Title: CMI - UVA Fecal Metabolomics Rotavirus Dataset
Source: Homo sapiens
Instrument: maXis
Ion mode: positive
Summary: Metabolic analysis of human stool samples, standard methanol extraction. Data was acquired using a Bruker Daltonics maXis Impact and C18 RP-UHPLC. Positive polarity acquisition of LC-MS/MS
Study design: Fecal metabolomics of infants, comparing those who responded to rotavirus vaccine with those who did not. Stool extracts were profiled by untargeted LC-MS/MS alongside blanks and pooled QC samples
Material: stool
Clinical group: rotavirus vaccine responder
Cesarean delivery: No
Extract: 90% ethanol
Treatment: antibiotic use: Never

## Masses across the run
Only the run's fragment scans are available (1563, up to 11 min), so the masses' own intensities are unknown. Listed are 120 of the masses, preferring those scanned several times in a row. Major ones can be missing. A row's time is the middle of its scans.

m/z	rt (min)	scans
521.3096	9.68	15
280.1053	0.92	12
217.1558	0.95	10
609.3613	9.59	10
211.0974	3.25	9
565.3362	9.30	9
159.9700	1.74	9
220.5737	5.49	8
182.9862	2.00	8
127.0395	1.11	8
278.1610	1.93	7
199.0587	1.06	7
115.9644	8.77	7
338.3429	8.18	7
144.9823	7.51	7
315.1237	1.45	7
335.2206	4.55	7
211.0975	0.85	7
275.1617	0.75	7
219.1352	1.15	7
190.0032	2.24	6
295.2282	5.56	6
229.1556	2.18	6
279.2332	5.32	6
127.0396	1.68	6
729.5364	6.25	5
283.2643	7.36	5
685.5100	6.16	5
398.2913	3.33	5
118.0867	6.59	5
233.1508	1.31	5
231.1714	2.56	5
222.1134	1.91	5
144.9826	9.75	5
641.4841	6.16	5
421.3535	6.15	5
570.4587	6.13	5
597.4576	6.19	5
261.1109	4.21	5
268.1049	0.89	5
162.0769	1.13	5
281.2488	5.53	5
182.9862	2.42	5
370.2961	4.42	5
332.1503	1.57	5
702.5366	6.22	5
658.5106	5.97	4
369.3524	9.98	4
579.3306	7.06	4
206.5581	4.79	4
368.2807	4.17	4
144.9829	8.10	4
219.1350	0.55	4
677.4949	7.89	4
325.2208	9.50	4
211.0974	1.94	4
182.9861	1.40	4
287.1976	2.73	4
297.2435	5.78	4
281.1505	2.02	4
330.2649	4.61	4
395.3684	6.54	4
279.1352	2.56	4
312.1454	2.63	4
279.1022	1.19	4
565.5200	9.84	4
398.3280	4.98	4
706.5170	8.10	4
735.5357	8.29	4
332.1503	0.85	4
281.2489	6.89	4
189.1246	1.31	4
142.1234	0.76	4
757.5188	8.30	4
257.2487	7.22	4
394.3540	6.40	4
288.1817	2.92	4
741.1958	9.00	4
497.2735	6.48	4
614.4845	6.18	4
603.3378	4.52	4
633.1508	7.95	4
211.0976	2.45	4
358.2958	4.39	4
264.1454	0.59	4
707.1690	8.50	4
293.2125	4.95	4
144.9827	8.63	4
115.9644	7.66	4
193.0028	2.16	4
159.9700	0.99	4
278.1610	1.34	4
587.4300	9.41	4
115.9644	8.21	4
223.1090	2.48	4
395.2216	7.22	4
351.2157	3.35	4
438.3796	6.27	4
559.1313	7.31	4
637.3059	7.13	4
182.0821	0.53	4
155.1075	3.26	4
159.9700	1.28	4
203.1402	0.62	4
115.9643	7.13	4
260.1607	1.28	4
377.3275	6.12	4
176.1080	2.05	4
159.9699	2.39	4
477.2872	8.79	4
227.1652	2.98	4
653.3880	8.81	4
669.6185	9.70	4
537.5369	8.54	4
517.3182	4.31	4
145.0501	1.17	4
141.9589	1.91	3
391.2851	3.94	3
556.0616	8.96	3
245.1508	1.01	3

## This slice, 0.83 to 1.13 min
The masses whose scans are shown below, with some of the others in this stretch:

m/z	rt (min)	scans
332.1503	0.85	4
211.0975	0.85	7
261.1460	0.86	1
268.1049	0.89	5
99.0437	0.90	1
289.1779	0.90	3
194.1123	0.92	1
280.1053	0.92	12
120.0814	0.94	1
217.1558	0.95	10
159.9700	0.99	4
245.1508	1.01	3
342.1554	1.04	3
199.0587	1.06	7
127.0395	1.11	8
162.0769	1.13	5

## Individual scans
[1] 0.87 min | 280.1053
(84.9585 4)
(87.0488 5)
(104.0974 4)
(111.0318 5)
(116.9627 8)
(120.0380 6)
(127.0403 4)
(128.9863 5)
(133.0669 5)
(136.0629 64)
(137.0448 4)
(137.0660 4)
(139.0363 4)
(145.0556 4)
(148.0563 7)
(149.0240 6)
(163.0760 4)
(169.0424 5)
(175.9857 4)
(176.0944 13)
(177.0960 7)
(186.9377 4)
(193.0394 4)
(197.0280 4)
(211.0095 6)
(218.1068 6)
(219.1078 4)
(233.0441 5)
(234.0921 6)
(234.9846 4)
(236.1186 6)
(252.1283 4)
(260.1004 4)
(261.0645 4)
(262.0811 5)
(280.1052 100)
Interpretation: Ion formula probably C11H14N5O4+.
Peaks:
127.0403 C6H7O3+
136.0629 C5H6N5+
149.0240 C8H5O3+
176.0944 C8H10N5+
280.1052 precursor
Candidates for C11H13N5O4 [M+H]+, with the chance of each:
decoyinine, C=C1OC(CO)(n2cnc3c(N)ncnc32)C(O)C1O: 0.10
something else: 0.90

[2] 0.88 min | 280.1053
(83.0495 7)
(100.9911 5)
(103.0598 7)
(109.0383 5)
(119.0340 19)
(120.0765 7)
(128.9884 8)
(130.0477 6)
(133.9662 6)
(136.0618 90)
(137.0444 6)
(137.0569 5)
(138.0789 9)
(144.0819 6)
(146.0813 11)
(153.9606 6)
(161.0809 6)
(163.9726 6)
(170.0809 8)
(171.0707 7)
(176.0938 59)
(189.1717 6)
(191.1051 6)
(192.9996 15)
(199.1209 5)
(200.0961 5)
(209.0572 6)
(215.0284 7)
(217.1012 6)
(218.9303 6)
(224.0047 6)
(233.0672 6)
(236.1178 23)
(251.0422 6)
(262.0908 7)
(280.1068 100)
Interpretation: Ion formula probably C11H14N5O4+.
Peaks:
83.0495 C5H7O+
119.0340 C4H7O4+
120.0765 C3H10N3O2+
137.0569 C3H9N2O4+
170.0809 C8H12NO3+
176.0938 C8H10N5+
209.0572 C9H9N2O4+ loss of C2H5N3
233.0672 C10H9N4O3+ loss of CH5NO
280.1068 precursor
Candidates for C11H13N5O4 [M+H]+, with the chance of each:
decoyinine, C=C1OC(CO)(n2cnc3c(N)ncnc32)C(O)C1O: 0.22
Nc1ncnc2c1ncn2C12COCC(O1)C(O)C2O: 0.04
something else: 0.74

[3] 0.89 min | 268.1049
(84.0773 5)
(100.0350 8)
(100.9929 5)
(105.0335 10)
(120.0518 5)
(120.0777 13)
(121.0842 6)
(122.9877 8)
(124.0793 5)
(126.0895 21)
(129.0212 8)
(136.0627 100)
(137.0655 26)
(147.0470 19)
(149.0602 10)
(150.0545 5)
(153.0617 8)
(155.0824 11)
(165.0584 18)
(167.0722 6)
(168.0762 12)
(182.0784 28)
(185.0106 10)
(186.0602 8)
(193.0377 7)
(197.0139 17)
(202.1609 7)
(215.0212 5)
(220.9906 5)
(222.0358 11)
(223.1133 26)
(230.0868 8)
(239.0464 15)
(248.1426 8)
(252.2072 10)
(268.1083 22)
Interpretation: Ion formula probably C10H14N5O4+.

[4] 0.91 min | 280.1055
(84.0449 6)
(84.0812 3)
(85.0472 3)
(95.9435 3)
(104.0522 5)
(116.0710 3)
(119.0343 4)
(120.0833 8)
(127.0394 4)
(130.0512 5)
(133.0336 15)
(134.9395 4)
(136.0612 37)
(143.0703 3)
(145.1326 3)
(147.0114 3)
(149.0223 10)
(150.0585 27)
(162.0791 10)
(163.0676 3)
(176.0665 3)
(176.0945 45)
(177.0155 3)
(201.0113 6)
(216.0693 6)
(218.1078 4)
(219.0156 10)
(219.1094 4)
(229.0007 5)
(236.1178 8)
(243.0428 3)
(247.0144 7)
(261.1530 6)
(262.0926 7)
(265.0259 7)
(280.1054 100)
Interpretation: Ion C11H14N5O4+, likely [M+H]+ of C11H13N5O4; structure open.

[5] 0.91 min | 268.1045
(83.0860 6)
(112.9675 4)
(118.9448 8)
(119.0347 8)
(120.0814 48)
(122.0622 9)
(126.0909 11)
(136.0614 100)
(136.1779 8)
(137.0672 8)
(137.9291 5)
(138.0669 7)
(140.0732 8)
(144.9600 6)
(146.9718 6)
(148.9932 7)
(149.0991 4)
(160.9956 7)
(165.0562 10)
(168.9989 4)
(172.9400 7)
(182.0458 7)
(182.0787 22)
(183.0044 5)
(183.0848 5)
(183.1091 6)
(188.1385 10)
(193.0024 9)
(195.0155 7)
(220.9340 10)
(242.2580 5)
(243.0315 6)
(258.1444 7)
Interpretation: Ion C10H14N5O4+, likely [M+H]+ of C10H13N5O4; structure open.
Peaks:
83.0860 C6H11+
119.0347 C4H7O4+
120.0814 C8H10N+
138.0669 C6H8N3O+
168.9989 C4HN4O4+ loss of C6H13N
Candidates for C10H13N5O4 [M+H]+, with the chance of each:
Adenosine, Nc1ncnc2c1ncn2C1OC(CO)C(O)C1O: 0.10
2-(hydroxymethyl)-5-(2-imino-1H-purin-9-yl)oxolane-3,4-diol, N=c1nc2c(c[nH]1)ncn2C1OC(CO)C(O)C1O: 0.05
something else: 0.85

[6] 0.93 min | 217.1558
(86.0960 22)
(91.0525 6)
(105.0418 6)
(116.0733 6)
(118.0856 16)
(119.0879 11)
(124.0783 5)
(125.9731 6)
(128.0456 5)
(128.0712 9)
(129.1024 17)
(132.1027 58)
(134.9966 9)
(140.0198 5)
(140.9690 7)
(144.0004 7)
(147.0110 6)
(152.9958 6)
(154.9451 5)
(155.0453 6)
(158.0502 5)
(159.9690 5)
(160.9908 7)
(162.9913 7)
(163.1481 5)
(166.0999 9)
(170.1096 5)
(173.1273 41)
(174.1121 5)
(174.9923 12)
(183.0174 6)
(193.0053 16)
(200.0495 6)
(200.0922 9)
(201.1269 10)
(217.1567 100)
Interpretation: Ion formula C10H21N2O3+; adduct and structure open. This scan alone may not settle the call.

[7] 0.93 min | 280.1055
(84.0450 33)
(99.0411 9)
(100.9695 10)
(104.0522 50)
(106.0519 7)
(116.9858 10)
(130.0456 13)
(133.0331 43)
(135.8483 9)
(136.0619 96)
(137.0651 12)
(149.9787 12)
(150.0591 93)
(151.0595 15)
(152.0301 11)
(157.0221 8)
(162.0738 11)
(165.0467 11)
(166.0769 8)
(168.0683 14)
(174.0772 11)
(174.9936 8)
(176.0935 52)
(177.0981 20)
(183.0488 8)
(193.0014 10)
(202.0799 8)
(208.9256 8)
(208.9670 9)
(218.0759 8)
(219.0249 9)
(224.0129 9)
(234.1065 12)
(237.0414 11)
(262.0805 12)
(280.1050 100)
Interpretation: Ion formula probably C11H14N5O4+.

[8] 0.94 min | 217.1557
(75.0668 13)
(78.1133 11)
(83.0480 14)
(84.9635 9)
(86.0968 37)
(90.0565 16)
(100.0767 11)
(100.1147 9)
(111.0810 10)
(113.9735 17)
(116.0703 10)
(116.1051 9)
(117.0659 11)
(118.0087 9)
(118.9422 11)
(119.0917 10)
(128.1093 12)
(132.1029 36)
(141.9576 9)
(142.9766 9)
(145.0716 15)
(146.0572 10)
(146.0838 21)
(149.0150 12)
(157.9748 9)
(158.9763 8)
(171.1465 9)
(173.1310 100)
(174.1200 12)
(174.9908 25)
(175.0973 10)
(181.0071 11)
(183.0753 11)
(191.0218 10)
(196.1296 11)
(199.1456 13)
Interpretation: Precursor loses H2O to 199.1456. Small ions: 132.1029 C6H14NO2+, 117.0659 C4H9N2O2+, 116.0703 C5H10NO2+, 111.0810 C7H11O+, 100.0767 C5H10NO+, 86.0968 C5H12N+. Commonly read as 86.0968 (leucine or isoleucine immonium), though other structures fit.

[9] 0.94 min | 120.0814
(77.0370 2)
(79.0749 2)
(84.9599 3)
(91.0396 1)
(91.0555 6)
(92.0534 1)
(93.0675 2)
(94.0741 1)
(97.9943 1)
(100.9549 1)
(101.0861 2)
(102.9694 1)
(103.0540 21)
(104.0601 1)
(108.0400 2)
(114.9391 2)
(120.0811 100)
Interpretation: Ion formula C8H10N+; adduct and structure open.
Peaks:
91.0555 C7H7+ loss of CH3N
103.0540 C8H7+ loss of NH3
120.0811 precursor

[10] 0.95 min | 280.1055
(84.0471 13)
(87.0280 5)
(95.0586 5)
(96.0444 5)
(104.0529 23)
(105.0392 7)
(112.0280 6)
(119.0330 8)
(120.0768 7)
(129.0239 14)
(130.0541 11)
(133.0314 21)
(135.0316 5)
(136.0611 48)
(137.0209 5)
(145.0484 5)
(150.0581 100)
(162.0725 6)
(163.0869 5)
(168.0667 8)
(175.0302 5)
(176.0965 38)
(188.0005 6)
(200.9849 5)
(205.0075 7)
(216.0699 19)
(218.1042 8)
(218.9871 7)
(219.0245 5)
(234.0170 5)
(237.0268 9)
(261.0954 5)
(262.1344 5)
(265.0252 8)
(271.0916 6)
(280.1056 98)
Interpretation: Ion formula probably C11H14N5O4+. This scan alone may not settle the call. Much of the strong signal is not assigned to this ion.

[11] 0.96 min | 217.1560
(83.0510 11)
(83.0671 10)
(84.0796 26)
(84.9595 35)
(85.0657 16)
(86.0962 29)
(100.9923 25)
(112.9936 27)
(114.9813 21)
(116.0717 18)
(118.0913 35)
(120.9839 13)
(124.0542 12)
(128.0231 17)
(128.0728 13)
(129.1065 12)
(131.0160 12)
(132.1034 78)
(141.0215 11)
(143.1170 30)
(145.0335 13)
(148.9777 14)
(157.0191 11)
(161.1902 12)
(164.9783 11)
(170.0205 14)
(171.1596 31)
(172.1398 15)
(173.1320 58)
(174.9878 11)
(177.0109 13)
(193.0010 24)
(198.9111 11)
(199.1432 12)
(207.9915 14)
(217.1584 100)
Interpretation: Small ions: 116.0717 C5H10NO2+, 86.0962 C5H12N+, 85.0657 C5H9O+. Commonly read as 86.0962 (leucine or isoleucine immonium), though other structures fit.

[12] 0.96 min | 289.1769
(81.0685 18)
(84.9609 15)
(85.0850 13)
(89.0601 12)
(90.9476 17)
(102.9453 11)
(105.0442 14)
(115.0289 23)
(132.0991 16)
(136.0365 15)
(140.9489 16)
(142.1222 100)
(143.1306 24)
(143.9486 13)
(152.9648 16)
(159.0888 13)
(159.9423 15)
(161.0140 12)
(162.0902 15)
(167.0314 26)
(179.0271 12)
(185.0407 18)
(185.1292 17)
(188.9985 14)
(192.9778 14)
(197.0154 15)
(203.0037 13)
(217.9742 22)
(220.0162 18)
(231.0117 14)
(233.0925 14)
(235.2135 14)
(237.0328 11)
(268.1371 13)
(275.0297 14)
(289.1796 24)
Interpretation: Small ions: 89.0601 C4H9O2+.

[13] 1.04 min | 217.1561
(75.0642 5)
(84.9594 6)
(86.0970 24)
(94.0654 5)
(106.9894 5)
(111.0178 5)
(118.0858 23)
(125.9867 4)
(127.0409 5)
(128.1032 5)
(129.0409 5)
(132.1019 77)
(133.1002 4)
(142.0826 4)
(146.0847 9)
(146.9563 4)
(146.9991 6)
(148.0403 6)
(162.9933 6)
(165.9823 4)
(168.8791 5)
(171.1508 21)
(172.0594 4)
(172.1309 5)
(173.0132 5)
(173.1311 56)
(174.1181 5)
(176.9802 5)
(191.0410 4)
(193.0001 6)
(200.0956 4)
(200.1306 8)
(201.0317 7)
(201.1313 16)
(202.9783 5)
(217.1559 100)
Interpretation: Ion C10H21N2O3+, likely [M+H]+ of C10H20N2O3; structure open. Class: Carboxylic acids and derivatives.
Peaks:
86.0970 C5H12N+
94.0654 C6H8N+
118.0858 C5H12NO2+ loss of C5H9NO
132.1019 C6H14NO2+ loss of C4H7NO
171.1508 C9H19N2O+ loss of CH2O2
217.1559 precursor

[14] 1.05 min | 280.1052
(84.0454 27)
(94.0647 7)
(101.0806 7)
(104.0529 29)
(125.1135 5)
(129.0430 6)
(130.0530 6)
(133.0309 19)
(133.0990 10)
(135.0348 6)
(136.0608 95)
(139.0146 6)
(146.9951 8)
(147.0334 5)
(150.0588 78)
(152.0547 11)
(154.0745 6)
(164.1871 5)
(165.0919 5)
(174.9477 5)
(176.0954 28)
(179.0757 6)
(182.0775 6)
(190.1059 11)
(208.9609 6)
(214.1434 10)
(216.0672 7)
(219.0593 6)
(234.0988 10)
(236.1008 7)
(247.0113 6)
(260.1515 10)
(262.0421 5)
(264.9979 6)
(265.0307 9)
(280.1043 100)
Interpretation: Ion formula probably C11H14N5O4+.
Peaks:
84.0454 C4H6NO+
94.0647 C6H8N+
136.0608 C4H10NO4+
139.0146 C5H3N2O3+
176.0954 C10H12N2O+•
234.0988 C10H12N5O2+ loss of CH2O2
280.1043 precursor
Candidates for C11H13N5O4 [M+H]+, with the chance of each:
decoyinine, C=C1OC(CO)(n2cnc3c(N)ncnc32)C(O)C1O: 0.26
something else: 0.74

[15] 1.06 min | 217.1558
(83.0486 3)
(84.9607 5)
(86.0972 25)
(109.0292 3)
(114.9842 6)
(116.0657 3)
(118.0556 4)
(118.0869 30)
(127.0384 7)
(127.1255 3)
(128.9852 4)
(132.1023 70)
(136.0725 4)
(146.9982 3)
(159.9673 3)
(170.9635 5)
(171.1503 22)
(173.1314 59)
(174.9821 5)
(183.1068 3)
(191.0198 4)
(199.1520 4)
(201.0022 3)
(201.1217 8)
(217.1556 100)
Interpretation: Ion C10H21N2O3+, likely [M+H]+ of C10H20N2O3; structure open. This scan alone may not settle the call.
Peaks:
83.0486 C5H7O+
86.0972 C5H12N+
109.0292 C6H5O2+
118.0869 C5H12NO2+ loss of C5H9NO
132.1023 C6H14NO2+ loss of C4H7NO
171.1503 C9H19N2O+ loss of CH2O2
217.1556 precursor

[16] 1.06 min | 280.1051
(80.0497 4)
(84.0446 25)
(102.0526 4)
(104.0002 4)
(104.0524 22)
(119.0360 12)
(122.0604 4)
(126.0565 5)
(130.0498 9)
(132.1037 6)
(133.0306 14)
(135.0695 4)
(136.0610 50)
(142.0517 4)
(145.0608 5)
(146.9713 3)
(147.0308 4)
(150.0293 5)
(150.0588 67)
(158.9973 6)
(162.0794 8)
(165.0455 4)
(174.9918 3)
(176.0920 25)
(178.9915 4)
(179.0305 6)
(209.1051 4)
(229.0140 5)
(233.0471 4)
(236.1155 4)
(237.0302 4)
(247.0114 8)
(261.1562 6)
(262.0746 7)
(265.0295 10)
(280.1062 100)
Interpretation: Ion formula probably C11H14N5O4+. This scan alone may not settle the call.

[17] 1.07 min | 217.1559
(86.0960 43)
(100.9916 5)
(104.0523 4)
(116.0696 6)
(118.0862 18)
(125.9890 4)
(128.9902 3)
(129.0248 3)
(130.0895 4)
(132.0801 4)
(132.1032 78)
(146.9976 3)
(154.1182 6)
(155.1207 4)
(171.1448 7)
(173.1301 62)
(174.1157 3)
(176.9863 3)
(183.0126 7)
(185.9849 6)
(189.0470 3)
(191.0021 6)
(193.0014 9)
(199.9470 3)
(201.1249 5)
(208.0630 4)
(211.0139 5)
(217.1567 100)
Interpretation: Ion formula probably C10H21N2O3+. This scan alone may not settle the call.
Peaks:
86.0960 C5H12N+
118.0862 C5H12NO2+ loss of C5H9NO
132.1032 C6H14NO2+ loss of C4H7NO
173.1301 C8H17N2O2+ loss of C2H4O
201.1249 C9H17N2O3+ loss of CH4
217.1567 precursor

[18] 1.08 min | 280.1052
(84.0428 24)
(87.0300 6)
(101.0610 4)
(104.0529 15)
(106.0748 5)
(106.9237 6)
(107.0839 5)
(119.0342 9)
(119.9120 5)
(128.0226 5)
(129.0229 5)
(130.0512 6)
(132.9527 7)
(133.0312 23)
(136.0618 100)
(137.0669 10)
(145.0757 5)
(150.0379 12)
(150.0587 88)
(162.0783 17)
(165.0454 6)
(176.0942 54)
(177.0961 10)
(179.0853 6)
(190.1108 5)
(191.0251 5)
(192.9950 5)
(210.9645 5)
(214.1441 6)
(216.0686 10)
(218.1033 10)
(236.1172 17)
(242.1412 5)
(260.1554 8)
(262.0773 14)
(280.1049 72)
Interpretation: [M+H]+ of C11H13N5O4; a weak lead is decoyinine, C=C1OC(CO)(n2cnc3c(N)ncnc32)C(O)C1O or something close to it.
Peaks:
101.0610 C5H9O2+
119.0342 C4H7O4+
130.0512 C5H8NO3+
145.0757 C9H9N2+
162.0783 C7H8N5+
176.0942 C8H10N5+
218.1033 C10H12N5O+ loss of CH2O3
280.1049 precursor
Candidates for C11H13N5O4 [M+H]+, with the chance of each:
decoyinine, C=C1OC(CO)(n2cnc3c(N)ncnc32)C(O)C1O: 0.36
Nc1ncnc2c1ncn2C1(C(=O)O)CCC(O)C1O: 0.03
something else: 0.61

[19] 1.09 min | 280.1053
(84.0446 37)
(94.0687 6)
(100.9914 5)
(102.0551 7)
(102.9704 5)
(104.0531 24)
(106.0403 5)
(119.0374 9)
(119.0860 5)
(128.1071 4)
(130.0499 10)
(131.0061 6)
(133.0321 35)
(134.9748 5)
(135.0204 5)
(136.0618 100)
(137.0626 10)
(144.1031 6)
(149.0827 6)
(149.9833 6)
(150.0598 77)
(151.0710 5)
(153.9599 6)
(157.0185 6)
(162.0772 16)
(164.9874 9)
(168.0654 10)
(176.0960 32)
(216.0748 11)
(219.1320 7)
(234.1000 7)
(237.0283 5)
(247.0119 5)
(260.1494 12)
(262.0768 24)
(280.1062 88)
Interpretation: Ion formula probably C11H14N5O4+. This scan alone may not settle the call.

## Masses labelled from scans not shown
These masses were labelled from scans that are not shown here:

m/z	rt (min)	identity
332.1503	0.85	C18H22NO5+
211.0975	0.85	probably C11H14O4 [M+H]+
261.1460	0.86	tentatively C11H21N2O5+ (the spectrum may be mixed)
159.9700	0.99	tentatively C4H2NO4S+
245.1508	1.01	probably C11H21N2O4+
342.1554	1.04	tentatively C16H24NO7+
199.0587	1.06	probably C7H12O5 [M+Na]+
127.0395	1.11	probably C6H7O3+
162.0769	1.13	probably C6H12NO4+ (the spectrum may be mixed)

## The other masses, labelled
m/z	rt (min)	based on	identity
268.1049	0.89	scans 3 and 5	probably C10H13N5O4 [M+H]+
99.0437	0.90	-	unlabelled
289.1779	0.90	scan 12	unlabelled
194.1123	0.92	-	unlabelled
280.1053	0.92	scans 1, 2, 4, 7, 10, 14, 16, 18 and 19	tentatively decoyinine or an isomer, C11H13N5O4 [M+H]+
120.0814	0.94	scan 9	C8H10N+
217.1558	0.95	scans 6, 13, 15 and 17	probably C10H20N2O3 [M+H]+